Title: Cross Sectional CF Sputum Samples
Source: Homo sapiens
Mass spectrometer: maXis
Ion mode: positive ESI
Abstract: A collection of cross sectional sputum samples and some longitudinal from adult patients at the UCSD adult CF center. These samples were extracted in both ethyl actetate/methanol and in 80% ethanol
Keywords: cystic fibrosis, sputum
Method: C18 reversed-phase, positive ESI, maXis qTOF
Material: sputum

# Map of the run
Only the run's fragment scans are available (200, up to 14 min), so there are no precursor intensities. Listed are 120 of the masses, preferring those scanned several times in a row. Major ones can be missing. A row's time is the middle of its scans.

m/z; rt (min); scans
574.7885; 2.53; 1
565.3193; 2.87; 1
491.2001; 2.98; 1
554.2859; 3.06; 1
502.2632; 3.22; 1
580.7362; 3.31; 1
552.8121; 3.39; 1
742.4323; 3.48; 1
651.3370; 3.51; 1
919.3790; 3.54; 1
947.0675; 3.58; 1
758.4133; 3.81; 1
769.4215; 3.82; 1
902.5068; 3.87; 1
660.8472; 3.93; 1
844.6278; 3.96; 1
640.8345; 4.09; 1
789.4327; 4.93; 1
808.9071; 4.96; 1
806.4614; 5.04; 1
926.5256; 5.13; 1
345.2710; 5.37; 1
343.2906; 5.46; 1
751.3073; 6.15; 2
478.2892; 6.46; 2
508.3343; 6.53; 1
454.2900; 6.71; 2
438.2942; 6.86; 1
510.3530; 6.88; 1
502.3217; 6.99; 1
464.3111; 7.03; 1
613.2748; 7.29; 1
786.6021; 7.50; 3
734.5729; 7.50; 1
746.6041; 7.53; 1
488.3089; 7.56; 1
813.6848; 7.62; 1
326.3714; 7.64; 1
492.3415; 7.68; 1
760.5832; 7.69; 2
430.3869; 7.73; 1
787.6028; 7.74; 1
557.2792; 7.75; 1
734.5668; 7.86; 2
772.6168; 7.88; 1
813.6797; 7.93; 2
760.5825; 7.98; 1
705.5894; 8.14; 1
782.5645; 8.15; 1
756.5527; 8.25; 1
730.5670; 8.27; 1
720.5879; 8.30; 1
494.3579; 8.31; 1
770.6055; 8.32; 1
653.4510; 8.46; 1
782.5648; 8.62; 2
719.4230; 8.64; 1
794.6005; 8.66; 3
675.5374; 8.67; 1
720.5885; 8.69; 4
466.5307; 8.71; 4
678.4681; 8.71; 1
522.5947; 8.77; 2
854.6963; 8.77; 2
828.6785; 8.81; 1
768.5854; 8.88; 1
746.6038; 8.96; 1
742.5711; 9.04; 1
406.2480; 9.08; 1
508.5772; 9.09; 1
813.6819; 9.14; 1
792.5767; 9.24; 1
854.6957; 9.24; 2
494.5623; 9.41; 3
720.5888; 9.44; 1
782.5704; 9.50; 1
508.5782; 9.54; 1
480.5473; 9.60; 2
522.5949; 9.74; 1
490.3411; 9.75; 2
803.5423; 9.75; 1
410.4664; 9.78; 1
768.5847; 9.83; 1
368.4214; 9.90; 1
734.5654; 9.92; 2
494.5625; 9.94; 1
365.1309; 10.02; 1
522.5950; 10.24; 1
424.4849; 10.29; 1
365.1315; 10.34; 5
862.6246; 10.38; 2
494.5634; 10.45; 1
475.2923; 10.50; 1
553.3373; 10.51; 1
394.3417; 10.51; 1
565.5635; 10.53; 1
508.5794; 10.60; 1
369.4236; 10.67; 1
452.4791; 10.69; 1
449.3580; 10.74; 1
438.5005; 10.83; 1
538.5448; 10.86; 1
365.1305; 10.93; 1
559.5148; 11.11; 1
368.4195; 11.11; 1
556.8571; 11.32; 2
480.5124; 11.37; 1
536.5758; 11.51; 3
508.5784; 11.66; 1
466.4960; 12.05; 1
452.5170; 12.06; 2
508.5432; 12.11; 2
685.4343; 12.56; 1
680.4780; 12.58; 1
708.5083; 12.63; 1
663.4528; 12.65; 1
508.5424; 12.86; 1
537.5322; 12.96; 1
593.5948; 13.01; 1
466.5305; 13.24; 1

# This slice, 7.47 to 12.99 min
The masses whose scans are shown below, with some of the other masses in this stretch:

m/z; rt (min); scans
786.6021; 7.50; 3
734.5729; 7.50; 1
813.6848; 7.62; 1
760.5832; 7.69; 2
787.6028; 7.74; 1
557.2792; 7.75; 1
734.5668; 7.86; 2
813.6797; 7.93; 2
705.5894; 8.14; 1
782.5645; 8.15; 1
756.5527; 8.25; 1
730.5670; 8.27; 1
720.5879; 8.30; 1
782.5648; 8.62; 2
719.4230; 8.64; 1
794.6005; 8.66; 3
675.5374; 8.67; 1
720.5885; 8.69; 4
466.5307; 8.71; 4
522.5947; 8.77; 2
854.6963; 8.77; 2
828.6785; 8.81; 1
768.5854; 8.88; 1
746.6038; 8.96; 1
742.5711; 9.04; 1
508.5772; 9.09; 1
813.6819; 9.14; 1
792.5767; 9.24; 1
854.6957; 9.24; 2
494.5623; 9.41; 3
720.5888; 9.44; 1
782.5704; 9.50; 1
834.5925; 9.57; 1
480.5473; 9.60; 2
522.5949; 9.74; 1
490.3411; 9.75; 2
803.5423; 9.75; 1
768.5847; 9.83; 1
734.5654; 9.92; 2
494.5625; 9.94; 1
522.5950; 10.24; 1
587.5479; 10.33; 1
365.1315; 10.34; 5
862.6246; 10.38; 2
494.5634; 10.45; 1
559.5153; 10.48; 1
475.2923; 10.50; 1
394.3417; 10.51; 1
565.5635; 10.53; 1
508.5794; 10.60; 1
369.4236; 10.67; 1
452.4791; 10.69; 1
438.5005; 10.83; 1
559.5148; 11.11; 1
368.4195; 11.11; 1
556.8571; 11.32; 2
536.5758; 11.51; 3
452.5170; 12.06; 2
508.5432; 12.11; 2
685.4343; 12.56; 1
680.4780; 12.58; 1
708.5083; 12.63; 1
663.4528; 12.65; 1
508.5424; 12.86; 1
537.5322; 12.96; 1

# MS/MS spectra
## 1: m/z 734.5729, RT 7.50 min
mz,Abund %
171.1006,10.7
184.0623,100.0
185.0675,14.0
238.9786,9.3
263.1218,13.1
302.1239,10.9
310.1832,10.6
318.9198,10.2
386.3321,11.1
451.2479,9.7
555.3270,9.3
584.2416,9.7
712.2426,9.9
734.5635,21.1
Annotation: Tentative composition C40H81NO8P+. A better scan would help confirm this. Some main peaks are unassigned, so the spectrum may be mixed.

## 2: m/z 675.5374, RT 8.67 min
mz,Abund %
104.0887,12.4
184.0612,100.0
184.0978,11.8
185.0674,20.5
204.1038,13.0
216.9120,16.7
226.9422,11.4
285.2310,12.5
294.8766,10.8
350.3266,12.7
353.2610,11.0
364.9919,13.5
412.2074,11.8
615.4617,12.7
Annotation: Tentative composition C37H76N2O6P+. A better scan would help confirm this.

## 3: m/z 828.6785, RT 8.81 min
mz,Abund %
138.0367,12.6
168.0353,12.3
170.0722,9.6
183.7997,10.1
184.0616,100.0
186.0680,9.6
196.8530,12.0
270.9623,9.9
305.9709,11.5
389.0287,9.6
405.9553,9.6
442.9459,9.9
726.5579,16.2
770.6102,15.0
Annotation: Tentative composition C48H95NO7P+. A better scan would help confirm this.
Peak formulas, by exact mass: 184.0616 C8H10NO4+; 726.5579 C42H79O7P+•; 770.6102 C44H85NO7P+

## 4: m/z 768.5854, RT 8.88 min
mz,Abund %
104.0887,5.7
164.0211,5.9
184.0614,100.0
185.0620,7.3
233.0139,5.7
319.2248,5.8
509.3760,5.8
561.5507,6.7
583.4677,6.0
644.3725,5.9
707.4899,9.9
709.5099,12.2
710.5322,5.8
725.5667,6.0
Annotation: Tentative composition C44H83NO7P+. A better scan would help confirm this.
Peak formulas, by exact mass: 184.0614 C8H10NO4+; 319.2248 C20H31O3+; 509.3760 C30H54O4P+; 583.4677 C31H68O7P+

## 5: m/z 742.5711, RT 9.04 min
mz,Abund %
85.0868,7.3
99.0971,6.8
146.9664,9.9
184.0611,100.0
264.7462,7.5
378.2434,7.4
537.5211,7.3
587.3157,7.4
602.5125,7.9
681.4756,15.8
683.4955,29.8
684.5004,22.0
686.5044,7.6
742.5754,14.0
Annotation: Tentative composition C42H81NO7P+. A better scan would help confirm this.
Peak formulas, by exact mass: 184.0611 C8H10NO4+; 378.2434 C25H32NO2+; 537.5211 C35H69O3+; 602.5125 C38H68NO4+; 684.5004 C38H71NO7P+; 742.5754 precursor

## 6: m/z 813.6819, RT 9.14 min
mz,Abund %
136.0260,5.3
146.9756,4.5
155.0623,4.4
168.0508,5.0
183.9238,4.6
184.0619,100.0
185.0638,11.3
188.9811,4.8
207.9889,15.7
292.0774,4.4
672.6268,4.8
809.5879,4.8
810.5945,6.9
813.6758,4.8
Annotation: Tentative composition C47H94N2O6P+. A better scan would help confirm this.
Peak formulas, by exact mass: 672.6268 C44H82NO3+; 813.6758 precursor

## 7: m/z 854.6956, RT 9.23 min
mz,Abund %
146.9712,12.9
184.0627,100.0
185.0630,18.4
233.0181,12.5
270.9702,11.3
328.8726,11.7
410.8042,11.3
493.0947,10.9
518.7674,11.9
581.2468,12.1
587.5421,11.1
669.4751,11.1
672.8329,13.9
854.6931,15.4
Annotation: Tentative composition C50H97NO7P+. A better scan would help confirm this. Some main peaks are unassigned, so the spectrum may be mixed.

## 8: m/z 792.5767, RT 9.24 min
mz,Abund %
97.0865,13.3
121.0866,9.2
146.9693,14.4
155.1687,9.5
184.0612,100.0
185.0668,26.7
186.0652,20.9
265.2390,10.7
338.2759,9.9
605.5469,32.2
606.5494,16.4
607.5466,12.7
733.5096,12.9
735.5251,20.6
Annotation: No annotation.

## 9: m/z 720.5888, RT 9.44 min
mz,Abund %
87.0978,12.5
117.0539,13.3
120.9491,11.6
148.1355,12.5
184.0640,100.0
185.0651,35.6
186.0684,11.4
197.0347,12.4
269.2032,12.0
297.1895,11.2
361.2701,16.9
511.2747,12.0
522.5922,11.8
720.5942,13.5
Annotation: The ion is C40H83NO7P+. A better scan would help confirm this.

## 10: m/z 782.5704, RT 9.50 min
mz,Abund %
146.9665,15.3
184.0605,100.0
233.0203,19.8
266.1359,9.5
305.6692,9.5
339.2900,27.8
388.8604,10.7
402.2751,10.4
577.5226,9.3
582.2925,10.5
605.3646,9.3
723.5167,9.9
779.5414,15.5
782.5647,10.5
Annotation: A weak lead: PS O-38:3, C44H82NO9P, [M+H-H2O]+.
Peak formulas, by exact mass: 184.0605 C8H10NO4+; 233.0203 C8H10O6P+; 339.2900 C21H39O3+; 402.2751 C21H41NO4P+; 782.5647 precursor

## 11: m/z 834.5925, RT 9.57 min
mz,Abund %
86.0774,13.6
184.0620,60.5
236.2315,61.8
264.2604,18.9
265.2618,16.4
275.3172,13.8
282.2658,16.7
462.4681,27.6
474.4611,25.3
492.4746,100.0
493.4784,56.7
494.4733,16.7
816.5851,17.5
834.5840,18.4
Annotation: Probably Hex2Cer 32:1;O2, C44H83NO13, as [M+H]+.

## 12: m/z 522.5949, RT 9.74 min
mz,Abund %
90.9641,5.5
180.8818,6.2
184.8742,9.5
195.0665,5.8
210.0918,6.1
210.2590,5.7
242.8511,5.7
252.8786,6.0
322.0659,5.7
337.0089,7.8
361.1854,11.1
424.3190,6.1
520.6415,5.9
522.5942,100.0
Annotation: Tentative composition C36H76N+. A better scan would help confirm this.

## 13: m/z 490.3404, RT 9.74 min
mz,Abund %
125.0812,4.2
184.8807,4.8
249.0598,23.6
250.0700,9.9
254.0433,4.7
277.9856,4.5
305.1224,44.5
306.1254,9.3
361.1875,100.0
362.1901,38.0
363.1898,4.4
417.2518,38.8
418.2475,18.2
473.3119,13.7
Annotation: Tentative composition C31H44N3O2+. A better scan would help confirm this.

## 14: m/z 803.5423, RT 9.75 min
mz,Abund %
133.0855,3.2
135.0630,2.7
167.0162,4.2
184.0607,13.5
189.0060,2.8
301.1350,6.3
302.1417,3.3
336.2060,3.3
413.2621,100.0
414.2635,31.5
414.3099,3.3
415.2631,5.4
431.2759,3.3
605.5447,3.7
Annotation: The ion is C48H76NaO8+. A better scan would help confirm this. Some main peaks are unassigned, so the spectrum may be mixed.

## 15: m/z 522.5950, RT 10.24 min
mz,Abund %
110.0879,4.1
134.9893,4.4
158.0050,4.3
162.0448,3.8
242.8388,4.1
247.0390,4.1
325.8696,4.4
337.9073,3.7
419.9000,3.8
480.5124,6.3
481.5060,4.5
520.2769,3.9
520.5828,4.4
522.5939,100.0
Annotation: Tentative composition C36H76N+.

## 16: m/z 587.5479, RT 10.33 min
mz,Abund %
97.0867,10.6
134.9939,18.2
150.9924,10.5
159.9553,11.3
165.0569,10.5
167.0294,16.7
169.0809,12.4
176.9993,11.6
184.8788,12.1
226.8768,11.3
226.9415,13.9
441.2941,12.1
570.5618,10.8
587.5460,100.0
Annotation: Tentative composition C36H72N2NaO2+. Another ion of the same compound would help confirm this. Some main peaks are unassigned, so the spectrum may be mixed.

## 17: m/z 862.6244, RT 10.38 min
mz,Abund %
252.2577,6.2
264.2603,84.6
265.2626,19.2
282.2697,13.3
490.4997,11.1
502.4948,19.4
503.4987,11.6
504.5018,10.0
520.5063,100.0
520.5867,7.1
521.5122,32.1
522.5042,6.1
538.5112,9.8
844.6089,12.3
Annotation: Ion C46H88NO13+, likely [M+H]+ of C46H87NO13; structure open.

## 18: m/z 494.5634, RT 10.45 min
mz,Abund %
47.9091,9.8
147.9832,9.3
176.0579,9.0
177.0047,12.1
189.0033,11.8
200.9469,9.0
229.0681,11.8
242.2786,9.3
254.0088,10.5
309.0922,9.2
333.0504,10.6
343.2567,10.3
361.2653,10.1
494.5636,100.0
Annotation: Tentative composition C34H72N+. A better scan would help confirm this.

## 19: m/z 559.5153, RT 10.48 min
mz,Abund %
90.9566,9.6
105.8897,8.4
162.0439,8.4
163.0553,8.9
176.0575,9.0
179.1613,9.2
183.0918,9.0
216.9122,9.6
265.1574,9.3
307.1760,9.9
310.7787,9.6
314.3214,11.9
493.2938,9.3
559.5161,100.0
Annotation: Tentative composition C34H68N2NaO2+. Another ion of the same compound would help confirm this.

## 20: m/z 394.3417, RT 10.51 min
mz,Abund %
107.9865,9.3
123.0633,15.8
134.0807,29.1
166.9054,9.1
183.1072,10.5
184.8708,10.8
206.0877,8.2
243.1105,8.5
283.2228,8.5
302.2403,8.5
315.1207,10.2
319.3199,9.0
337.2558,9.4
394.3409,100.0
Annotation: No confident match or formula.

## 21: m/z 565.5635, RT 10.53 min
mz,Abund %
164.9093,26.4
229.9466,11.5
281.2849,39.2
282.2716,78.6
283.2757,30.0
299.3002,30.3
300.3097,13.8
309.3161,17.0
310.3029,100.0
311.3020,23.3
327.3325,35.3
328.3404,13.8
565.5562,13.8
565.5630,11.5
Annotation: Tentative composition C36H73N2O2+. A better scan would help confirm this. Some main peaks are unassigned, so the spectrum may be mixed.

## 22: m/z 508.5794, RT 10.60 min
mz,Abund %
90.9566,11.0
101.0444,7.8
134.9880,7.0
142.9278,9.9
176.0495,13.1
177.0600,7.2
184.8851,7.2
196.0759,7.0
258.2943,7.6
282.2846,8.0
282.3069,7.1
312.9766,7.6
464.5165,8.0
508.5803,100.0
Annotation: Tentative composition C35H74N+. A better scan would help confirm this.

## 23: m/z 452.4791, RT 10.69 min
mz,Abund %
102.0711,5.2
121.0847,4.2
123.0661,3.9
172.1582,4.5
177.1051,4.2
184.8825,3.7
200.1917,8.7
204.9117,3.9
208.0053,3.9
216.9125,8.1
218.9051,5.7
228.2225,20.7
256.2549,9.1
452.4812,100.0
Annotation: Tentative composition C30H62NO+. A better scan would help confirm this.

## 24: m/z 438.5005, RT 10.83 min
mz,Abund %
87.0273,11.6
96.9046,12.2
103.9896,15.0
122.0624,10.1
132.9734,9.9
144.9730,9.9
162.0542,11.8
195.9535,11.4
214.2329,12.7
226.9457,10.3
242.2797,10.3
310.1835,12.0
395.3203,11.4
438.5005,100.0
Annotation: Tentative composition C30H64N+. A better scan would help confirm this. Some main peaks are unassigned, so the spectrum may be mixed.

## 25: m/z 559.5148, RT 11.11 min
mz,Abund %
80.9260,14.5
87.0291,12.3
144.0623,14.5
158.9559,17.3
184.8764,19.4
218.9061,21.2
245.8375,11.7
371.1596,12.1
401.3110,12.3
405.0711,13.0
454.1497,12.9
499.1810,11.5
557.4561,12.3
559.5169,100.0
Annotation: Tentative composition C34H68N2NaO2+. Another ion of the same compound would help confirm this. Some main peaks are unassigned, so the spectrum may be mixed.

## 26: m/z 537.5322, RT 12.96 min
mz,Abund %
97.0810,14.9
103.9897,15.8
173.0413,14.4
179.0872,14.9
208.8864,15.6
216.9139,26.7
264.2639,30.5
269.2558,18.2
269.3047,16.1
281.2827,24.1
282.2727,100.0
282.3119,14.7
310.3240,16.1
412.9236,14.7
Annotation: Tentative composition C34H69N2O2+. A better scan would help confirm this. Some main peaks are unassigned, so the spectrum may be mixed.

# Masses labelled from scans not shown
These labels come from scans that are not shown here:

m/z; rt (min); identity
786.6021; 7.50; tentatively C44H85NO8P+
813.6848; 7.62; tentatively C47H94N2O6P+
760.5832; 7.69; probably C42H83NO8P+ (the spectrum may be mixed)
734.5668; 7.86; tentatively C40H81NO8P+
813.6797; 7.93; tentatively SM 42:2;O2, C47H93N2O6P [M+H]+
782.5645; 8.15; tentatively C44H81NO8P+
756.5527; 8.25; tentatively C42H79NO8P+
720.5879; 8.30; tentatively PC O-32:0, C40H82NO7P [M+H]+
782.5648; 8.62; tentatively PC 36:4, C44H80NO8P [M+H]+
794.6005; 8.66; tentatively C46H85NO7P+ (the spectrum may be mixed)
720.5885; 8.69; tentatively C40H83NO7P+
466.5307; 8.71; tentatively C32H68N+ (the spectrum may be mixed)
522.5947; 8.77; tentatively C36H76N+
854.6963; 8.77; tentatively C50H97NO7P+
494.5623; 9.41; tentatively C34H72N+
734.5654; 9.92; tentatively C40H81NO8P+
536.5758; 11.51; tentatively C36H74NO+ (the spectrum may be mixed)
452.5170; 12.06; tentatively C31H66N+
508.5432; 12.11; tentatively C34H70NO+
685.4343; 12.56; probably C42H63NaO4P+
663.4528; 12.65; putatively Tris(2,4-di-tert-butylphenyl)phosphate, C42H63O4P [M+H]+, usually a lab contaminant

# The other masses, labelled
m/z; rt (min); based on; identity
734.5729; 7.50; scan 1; tentatively C40H81NO8P+ (the spectrum may be mixed)
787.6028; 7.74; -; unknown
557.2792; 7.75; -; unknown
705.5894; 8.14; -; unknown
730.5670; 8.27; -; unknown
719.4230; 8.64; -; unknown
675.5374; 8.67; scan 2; tentatively C37H76N2O6P+
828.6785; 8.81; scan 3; tentatively C48H95NO7P+
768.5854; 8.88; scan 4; tentatively C44H83NO7P+
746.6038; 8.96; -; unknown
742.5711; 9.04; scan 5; tentatively C42H81NO7P+
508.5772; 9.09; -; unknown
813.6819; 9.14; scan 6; tentatively C47H94N2O6P+
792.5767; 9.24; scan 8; unknown
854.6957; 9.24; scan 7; tentatively C50H97NO7P+ (the spectrum may be mixed)
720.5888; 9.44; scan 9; probably C40H83NO7P+
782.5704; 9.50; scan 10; tentatively PS O-38:3, C44H82NO9P [M+H-H2O]+
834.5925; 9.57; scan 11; likely Hex2Cer 32:1;O2, C44H83NO13 [M+H]+
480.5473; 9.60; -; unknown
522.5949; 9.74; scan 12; tentatively C36H76N+
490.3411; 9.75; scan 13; tentatively C31H44N3O2+
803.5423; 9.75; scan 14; probably C48H76NaO8+ (the spectrum may be mixed)
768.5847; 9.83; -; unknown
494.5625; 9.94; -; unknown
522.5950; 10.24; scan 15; tentatively C36H76N+
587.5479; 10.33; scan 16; tentatively C36H72N2NaO2+ (the spectrum may be mixed)
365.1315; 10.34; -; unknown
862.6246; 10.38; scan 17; probably C46H87NO13 [M+H]+
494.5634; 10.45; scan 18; tentatively C34H72N+
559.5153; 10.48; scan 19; tentatively C34H68N2NaO2+
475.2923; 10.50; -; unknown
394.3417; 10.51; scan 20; unknown
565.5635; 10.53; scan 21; tentatively C36H73N2O2+ (the spectrum may be mixed)
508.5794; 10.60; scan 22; tentatively C35H74N+
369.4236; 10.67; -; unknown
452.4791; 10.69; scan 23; tentatively C30H62NO+
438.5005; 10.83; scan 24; tentatively C30H64N+ (the spectrum may be mixed)
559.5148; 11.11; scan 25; tentatively C34H68N2NaO2+ (the spectrum may be mixed)
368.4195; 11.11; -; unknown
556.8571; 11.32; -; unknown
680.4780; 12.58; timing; probably [M+NH4]+ of the molecule that gives 663.4528 (putatively Tris(2,4-di-tert-butylphenyl)phosphate), usually a lab contaminant
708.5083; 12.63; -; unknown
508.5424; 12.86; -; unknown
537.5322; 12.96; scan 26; tentatively C34H69N2O2+ (the spectrum may be mixed)

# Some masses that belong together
- At 12.65 min, 2 masses probably come from one molecule, putatively Tris(2,4-di-tert-butylphenyl)phosphate (C42H63O4P), usually a lab contaminant: 663.4528 [M+H]+ and 680.4780 [M+NH4]+.